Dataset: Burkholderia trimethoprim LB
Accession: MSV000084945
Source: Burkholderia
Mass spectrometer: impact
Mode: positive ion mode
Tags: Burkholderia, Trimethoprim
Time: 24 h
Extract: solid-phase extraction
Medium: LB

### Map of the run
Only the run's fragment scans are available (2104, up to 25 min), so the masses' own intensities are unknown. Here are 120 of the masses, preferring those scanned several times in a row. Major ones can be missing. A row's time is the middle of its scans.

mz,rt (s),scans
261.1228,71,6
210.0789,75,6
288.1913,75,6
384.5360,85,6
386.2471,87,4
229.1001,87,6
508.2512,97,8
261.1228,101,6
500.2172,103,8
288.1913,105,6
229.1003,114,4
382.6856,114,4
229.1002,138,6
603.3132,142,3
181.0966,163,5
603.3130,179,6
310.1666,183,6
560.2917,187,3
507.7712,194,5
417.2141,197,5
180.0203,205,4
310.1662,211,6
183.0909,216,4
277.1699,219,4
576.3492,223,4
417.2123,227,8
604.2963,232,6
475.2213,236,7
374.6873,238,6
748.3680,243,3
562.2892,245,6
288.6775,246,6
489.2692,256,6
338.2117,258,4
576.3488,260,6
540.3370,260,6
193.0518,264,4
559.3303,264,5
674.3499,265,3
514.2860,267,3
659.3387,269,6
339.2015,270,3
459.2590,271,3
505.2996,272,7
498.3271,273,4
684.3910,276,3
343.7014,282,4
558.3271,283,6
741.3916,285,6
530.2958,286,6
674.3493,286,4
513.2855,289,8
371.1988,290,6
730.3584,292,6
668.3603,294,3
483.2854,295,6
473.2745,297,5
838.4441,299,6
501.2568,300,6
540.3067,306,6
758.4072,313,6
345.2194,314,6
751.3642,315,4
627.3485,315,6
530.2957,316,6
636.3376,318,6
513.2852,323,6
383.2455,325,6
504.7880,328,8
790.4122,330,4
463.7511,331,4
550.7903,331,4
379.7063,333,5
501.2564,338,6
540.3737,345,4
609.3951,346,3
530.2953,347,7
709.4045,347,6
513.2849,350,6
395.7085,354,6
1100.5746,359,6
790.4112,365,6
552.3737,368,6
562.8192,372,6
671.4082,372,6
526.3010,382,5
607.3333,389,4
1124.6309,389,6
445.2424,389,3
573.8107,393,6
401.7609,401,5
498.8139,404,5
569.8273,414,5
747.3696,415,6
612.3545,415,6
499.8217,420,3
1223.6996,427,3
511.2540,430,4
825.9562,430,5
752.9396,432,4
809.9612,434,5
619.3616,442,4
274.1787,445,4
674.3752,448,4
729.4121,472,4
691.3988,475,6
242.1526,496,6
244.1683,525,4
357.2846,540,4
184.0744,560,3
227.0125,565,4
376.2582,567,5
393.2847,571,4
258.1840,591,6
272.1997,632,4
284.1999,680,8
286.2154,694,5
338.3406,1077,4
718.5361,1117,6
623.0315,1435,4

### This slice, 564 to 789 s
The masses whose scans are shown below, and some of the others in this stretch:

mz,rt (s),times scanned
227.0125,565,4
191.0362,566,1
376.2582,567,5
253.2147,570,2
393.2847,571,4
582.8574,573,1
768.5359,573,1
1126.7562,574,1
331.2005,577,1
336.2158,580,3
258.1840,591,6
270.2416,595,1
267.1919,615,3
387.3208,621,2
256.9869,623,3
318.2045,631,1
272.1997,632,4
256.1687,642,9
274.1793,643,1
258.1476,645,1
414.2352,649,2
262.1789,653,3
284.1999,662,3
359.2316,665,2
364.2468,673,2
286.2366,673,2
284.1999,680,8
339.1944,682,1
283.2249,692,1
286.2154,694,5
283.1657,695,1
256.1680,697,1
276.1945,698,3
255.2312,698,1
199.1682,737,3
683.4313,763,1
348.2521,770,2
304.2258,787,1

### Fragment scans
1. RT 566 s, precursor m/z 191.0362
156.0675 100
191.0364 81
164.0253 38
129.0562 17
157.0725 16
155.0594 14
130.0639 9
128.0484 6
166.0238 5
Composition C10H8ClN2+; not identified further. Possibly formed in the source.
Peaks:
  128.0484 C9H6N+ (loss of CH2ClN)
  129.0562 C9H7N+•
  130.0639 C9H8N+ (loss of CClN)
  155.0594 C10H7N2+ (loss of HCl)
  156.0675 C10H8N2+•
  164.0253 C9H7ClN+ (loss of HCN)
  191.0364 precursor

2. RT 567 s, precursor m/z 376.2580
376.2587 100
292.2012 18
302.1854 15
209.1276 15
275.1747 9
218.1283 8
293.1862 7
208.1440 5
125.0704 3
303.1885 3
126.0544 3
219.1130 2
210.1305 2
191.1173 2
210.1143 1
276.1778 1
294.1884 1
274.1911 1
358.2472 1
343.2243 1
Composition C21H34N3O3+; not identified further. Class: Benzene and substituted derivatives.
Peaks:
  125.0704 C6H9N2O+
  126.0544 C6H8NO2+
  191.1173 C11H15N2O+
  208.1440 C11H18N3O+
  209.1276 C11H17N2O2+
  218.1283 C12H16N3O+
  219.1130 C12H15N2O2+
  274.1911 C16H24N3O+
  275.1747 C16H23N2O2+
  292.2012 C16H26N3O2+ (loss of C5H8O)
  293.1862 C16H25N2O3+ (loss of C5H9N)
  302.1854 C17H24N3O2+ (loss of C4H10O)
  376.2587 precursor

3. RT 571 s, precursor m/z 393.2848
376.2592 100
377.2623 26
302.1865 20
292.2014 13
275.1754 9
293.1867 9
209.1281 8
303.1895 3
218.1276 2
Composition C21H37N4O3+; not identified further. Class: Benzene and substituted derivatives.
Peaks:
  209.1281 C11H17N2O2+
  275.1754 C16H23N2O2+
  292.2014 C16H26N3O2+
  302.1865 C19H26O3+•
  376.2592 C21H34N3O3+ (loss of NH3)

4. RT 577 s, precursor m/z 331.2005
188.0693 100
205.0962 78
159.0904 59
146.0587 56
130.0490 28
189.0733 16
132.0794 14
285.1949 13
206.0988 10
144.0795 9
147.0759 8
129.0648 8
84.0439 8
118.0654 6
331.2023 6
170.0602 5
Likely Trp-C8:0, CCCCCCCC(=O)NC(Cc1c[nH]c2ccccc12)C(=O)O (C19H26N2O3, [M+H]+). Class: Carboxylic acids and derivatives.
Peaks:
  84.0439 C4H6NO+
  118.0654 C8H8N+
  129.0648 C5H9N2O2+
  130.0490 C5H8NO3+
  132.0794 C9H10N+
  144.0795 C10H10N+
  146.0587 C9H8NO+
  147.0759 C5H11N2O3+
  159.0904 C10H11N2+ tryptophan immonium
  170.0602 C11H8NO+
  188.0693 C11H10NO2+
  205.0962 C11H13N2O2+
  285.1949 C18H25N2O+ (loss of CH2O2)
  331.2023 precursor
Chance of each structure for C19H26N2O3 [M+H]+:
  0.86 Trp-C8:0, CCCCCCCC(=O)NC(Cc1c[nH]c2ccccc12)C(=O)O
  0.14 not listed

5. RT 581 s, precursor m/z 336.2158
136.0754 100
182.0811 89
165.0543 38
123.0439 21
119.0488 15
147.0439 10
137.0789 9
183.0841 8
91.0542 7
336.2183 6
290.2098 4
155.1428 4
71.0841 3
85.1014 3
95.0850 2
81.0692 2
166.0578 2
[M+H]+ of C10:0 N-Acyl Tyrosine (C19H29NO4); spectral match. CCCCCCCCCC(=O)NC(Cc1ccc(O)cc1)C(=O)O. (Carboxylic acids and derivatives).
Peaks:
  81.0692 C6H9+
  85.1014 C6H13+
  91.0542 C7H7+ benzyl/tropylium
  95.0850 C7H11+
  119.0488 C8H7O+
  123.0439 C7H7O2+
  136.0754 C8H10NO+ tyrosine immonium
  147.0439 C9H7O2+
  155.1428 C10H19O+
  165.0543 C9H9O3+
  182.0811 C9H12NO3+
  290.2098 C18H28NO2+ (loss of CH2O2)
  336.2183 precursor

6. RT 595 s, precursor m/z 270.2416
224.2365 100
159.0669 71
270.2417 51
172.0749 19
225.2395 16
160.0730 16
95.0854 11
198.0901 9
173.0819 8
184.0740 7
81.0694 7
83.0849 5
C16H32NO2+; most likely C16H31NO2 as [M+H]+. No structure assigned.

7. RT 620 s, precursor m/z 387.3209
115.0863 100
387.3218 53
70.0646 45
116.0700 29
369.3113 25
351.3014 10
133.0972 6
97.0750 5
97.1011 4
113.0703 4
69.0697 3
Formula C21H42N2O4, ion [M+H]+. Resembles 3-hydroxyhexadecanoyl ornithine (CCCCCCCCCCCCCC(O)CC(=O)NC(CCCN)C(=O)O) but not peak for peak; possibly an isomer. Branching and double-bond position are not determined by this spectrum.
Peaks:
  69.0697 C5H9+
  70.0646 C4H8N+
  97.1011 C7H13+
  113.0703 C5H9N2O+
  115.0863 C5H11N2O+
  116.0700 C5H10NO2+
  133.0972 C5H13N2O2+
  369.3113 C21H41N2O3+ (loss of H2O)
  387.3218 precursor

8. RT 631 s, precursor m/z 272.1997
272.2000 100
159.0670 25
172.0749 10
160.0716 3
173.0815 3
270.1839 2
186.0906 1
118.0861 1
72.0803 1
Composition C18H26NO+; not identified further. Class: Quinolines and derivatives. Possibly formed in the source.
Peaks:
  159.0670 C10H9NO+•
  172.0749 C11H10NO+
  186.0906 C12H12NO+ (loss of C6H14)
  272.2000 precursor

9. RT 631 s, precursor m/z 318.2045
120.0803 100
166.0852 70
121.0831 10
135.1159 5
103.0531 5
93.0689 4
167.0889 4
Composition C19H28NO3+; not identified further. Class: Carboxylic acids and derivatives.
Peaks:
  93.0689 C7H9+
  103.0531 C8H7+
  120.0803 C8H10N+
  135.1159 C10H15+
  166.0852 C9H12NO2+

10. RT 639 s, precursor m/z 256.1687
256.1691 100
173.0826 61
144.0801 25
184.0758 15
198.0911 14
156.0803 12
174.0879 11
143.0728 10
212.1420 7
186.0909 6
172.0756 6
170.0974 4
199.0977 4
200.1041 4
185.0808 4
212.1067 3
Formula C17H21NO, ion [M+H]+. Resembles 2-(2-Heptenyl)-3-methyl-4-quinolinol (CCCCC=CCc1[nH]c2ccccc2c(=O)c1C) but not peak for peak; possibly an isomer. Belongs to Quinolines and derivatives.
Peaks:
  144.0801 C10H10N+
  172.0756 C11H10NO+ (loss of C6H12)
  173.0826 C11H11NO+•
  184.0758 C12H10NO+ (loss of C5H12)
  186.0909 C12H12NO+ (loss of C5H10)
  198.0911 C13H12NO+ (loss of C4H10)
  212.1067 C14H14NO+ (loss of C3H8)
  256.1691 precursor

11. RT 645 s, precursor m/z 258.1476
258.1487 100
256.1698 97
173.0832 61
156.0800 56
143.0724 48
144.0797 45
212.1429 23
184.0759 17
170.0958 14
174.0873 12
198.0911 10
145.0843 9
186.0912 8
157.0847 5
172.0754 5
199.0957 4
C16H20NO2+; most likely C16H19NO2 as [M+H]+. No structure assigned.
Peaks:
  143.0724 C10H9N+•
  144.0797 C10H10N+
  156.0800 C11H10N+
  170.0958 C12H12N+ (loss of C4H8O2)
  172.0754 C11H10NO+ (loss of C5H10O)
  173.0832 C11H11NO+•
  184.0759 C12H10NO+ (loss of C4H10O)
  186.0912 C12H12NO+ (loss of C4H8O)
  198.0911 C13H12NO+ (loss of C3H8O)
  212.1429 C15H18N+ (loss of CH2O2)
  258.1487 precursor

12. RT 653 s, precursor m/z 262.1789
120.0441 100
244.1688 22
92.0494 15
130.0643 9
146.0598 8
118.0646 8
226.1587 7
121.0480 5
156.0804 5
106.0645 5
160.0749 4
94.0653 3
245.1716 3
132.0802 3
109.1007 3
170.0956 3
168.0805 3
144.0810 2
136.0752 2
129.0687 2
Composition C16H24NO2+; not identified further.
Peaks:
  92.0494 C6H6N+
  106.0645 C7H8N+
  118.0646 C8H8N+
  120.0441 C7H6NO+
  130.0643 C9H8N+
  146.0598 C9H8NO+
  160.0749 C10H10NO+
  226.1587 C16H20N+ (loss of 2 H2O)
  244.1688 C16H22NO+ (loss of H2O)

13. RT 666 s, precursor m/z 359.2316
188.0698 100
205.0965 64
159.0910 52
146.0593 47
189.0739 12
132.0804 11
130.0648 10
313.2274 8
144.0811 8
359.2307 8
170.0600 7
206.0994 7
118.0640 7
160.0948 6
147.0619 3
[M+H]+ of C10:0 N-Acyl Tryptophan (C21H30N2O3); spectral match. c1ccc2[nH]cc(CC(NC(=O)CCCCCCCCC)C(=O)O)c2c1 Regioisomers cannot be ruled out by MS2.
Peaks:
  118.0640 C8H8N+
  130.0648 C9H8N+ indolylmethyl (quinolinium)
  132.0804 C9H10N+
  144.0811 C10H10N+
  146.0593 C9H8NO+
  159.0910 C10H11N2+ tryptophan immonium
  170.0600 C11H8NO+
  188.0698 C11H10NO2+
  205.0965 C11H13N2O2+
  313.2274 C20H29N2O+ (loss of CH2O2)
  359.2307 precursor

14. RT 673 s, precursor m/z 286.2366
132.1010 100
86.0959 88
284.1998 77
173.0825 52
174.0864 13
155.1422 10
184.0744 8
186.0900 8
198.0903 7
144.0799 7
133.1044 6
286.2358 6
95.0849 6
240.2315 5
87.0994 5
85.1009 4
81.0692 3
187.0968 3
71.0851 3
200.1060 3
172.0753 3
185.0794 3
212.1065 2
C16H32NO3+; most likely C16H31NO3 as [M+H]+. No structure assigned. Class: Carboxylic acids and derivatives.
Peaks:
  85.1009 C6H13+
  86.0959 C5H12N+
  95.0849 C7H11+
  132.1010 C6H14NO2+
  155.1422 C10H19O+
  240.2315 C15H30NO+ (loss of CH2O2)
  286.2358 precursor
Chance of each structure for C16H31NO3 [M+H]+:
  0.25 Leu-C10:0, CCCCCCCCCC(=O)NC(CC(C)C)C(=O)O
  0.04 2-(decanoylamino)hexanoic acid, CCCCCCCCCC(=O)NC(CCCC)C(=O)O
  0.71 not listed

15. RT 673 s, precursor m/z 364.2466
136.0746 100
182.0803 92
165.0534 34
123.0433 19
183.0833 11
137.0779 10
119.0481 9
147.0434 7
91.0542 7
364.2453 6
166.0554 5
Putatively N-Dodecanoyl-L-Tyrosine (C21H33NO4, [M+H]+): CCCCCCCCCCCC(=O)NC(Cc1ccc(O)cc1)C(=O)O Branching and double-bond position are not determined by this spectrum. Compound class: Carboxylic acids and derivatives.
Peaks:
  91.0542 C7H7+
  119.0481 C8H7O+
  123.0433 C7H7O2+
  136.0746 C8H10NO+
  147.0434 C9H7O2+
  165.0534 C9H9O3+
  182.0803 C9H12NO3+
  364.2453 precursor

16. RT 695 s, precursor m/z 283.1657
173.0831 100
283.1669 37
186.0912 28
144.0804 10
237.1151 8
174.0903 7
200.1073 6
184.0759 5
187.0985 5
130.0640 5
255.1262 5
Tentative composition C17H24NaO2+. Another ion of the same compound would help confirm this. Some main peaks are unassigned, so the spectrum may be mixed.

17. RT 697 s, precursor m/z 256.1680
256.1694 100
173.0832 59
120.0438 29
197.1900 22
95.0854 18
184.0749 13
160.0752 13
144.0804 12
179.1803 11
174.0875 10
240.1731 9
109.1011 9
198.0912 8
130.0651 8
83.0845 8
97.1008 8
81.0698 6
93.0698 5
Composition C17H22NO+; not identified further. Class: Quinolines and derivatives.
Peaks:
  81.0698 C6H9+
  83.0845 C6H11+
  93.0698 C7H9+
  95.0854 C7H11+
  97.1008 C7H13+
  109.1011 C8H13+
  120.0438 C7H6NO+
  130.0651 C9H8N+
  144.0804 C10H10N+
  160.0752 C10H10NO+ (loss of C7H12)
  173.0832 C11H11NO+•
  184.0749 C12H10NO+ (loss of C5H12)
  198.0912 C13H12NO+ (loss of C4H10)
  256.1694 precursor

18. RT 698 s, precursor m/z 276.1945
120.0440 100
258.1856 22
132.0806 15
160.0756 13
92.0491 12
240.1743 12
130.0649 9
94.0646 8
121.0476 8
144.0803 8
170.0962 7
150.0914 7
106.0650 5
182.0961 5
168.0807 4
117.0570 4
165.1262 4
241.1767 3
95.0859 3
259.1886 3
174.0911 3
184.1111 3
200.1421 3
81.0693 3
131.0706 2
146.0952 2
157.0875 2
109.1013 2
C17H26NO2+; most likely C17H25NO2 as [M+H]+. No structure assigned.
Peaks:
  92.0491 C6H6N+
  94.0646 C6H8N+
  106.0650 C7H8N+
  120.0440 C7H6NO+
  130.0649 C9H8N+
  132.0806 C9H10N+
  144.0803 C10H10N+
  150.0914 C9H12NO+
  160.0756 C10H10NO+
  240.1743 C17H22N+ (loss of 2 H2O)

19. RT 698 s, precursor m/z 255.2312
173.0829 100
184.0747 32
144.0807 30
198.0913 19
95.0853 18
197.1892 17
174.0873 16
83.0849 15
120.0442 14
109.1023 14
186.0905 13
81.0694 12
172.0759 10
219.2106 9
By mass alone: 95.0853 C7H11+, 83.0849 C6H11+, 81.0694 C6H9+.

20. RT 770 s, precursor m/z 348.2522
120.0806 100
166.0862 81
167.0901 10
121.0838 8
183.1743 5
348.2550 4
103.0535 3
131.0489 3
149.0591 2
[M+H]+ of N-Dodecanoylphenylalanine (C21H33NO3); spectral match. CCCCCCCCCCCC(=O)NC(Cc1ccccc1)C(=O)O Chain isomers are possible.
Peaks:
  103.0535 C8H7+
  120.0806 C8H10N+
  131.0489 C9H7O+
  149.0591 C9H9O2+
  166.0862 C9H12NO2+
  183.1743 C12H23O+
  348.2550 precursor

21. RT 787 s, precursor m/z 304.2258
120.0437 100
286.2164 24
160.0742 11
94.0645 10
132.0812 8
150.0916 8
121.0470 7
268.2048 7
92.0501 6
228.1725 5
Composition C19H30NO2+; not identified further.
Peaks:
  92.0501 C6H6N+
  94.0645 C6H8N+
  120.0437 C7H6NO+
  132.0812 C9H10N+
  150.0916 C9H12NO+
  160.0742 C10H10NO+
  268.2048 C19H26N+ (loss of 2 H2O)
  286.2164 C19H28NO+ (loss of H2O)

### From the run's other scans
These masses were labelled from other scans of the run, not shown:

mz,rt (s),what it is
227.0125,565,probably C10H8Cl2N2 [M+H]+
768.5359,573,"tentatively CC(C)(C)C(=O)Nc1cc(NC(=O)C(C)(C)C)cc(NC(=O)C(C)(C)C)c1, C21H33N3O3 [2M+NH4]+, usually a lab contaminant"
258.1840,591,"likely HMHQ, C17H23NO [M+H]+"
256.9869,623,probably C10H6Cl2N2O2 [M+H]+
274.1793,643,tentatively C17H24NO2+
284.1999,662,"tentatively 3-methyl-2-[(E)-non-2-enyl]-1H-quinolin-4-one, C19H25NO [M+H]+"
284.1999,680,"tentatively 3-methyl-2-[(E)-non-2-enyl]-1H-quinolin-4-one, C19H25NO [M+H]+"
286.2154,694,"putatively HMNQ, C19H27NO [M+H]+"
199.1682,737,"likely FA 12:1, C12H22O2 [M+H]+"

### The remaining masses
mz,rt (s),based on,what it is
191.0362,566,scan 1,C10H8ClN2+
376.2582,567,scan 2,C21H34N3O3+
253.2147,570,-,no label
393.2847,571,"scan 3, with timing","probably [M+NH4]+ of the molecule that gives 768.5359 (C21H33N3O3), usually a lab contaminant"
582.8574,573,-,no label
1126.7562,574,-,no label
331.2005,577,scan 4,"likely Trp-C8:0, C19H26N2O3 [M+H]+"
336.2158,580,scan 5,"putatively C10:0 N-Acyl Tyrosine, C19H29NO4 [M+H]+"
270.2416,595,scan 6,probably C16H31NO2 [M+H]+
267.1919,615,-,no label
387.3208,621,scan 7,"tentatively 3-hydroxyhexadecanoyl ornithine or an isomer, C21H42N2O4 [M+H]+"
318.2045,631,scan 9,C19H28NO3+
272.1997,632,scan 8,C18H26NO+
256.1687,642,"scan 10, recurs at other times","tentatively 2-(2-Heptenyl)-3-methyl-4-quinolinol or an isomer, C17H21NO [M+H]+ (perhaps background, or a peak's tail)"
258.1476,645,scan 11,probably C16H19NO2 [M+H]+
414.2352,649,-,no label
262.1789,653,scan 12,C16H24NO2+
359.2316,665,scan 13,"putatively C10:0 N-Acyl Tryptophan, C21H30N2O3 [M+H]+"
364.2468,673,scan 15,"putatively N-Dodecanoyl-L-Tyrosine or an isomer, C21H33NO4 [M+H]+"
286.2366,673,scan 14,probably C16H31NO3 [M+H]+
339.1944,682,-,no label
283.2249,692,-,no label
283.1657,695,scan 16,tentatively C17H24NaO2+ (the spectrum may be mixed)
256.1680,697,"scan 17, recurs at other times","C17H22NO+ (perhaps background, or a peak's tail)"
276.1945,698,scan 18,probably C17H25NO2 [M+H]+
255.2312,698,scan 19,no label
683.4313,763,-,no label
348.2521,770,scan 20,"putatively N-Dodecanoylphenylalanine or an isomer, C21H33NO3 [M+H]+"
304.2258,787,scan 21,C19H30NO2+

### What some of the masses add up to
- At 573 s, 2 masses probably come from one molecule, tentatively CC(C)(C)C(=O)Nc1cc(NC(=O)C(C)(C)C)cc(NC(=O)C(C)(C)C)c1 (C21H33N3O3), usually a lab contaminant: 768.5359 [2M+NH4]+ and 393.2847 [M+NH4]+.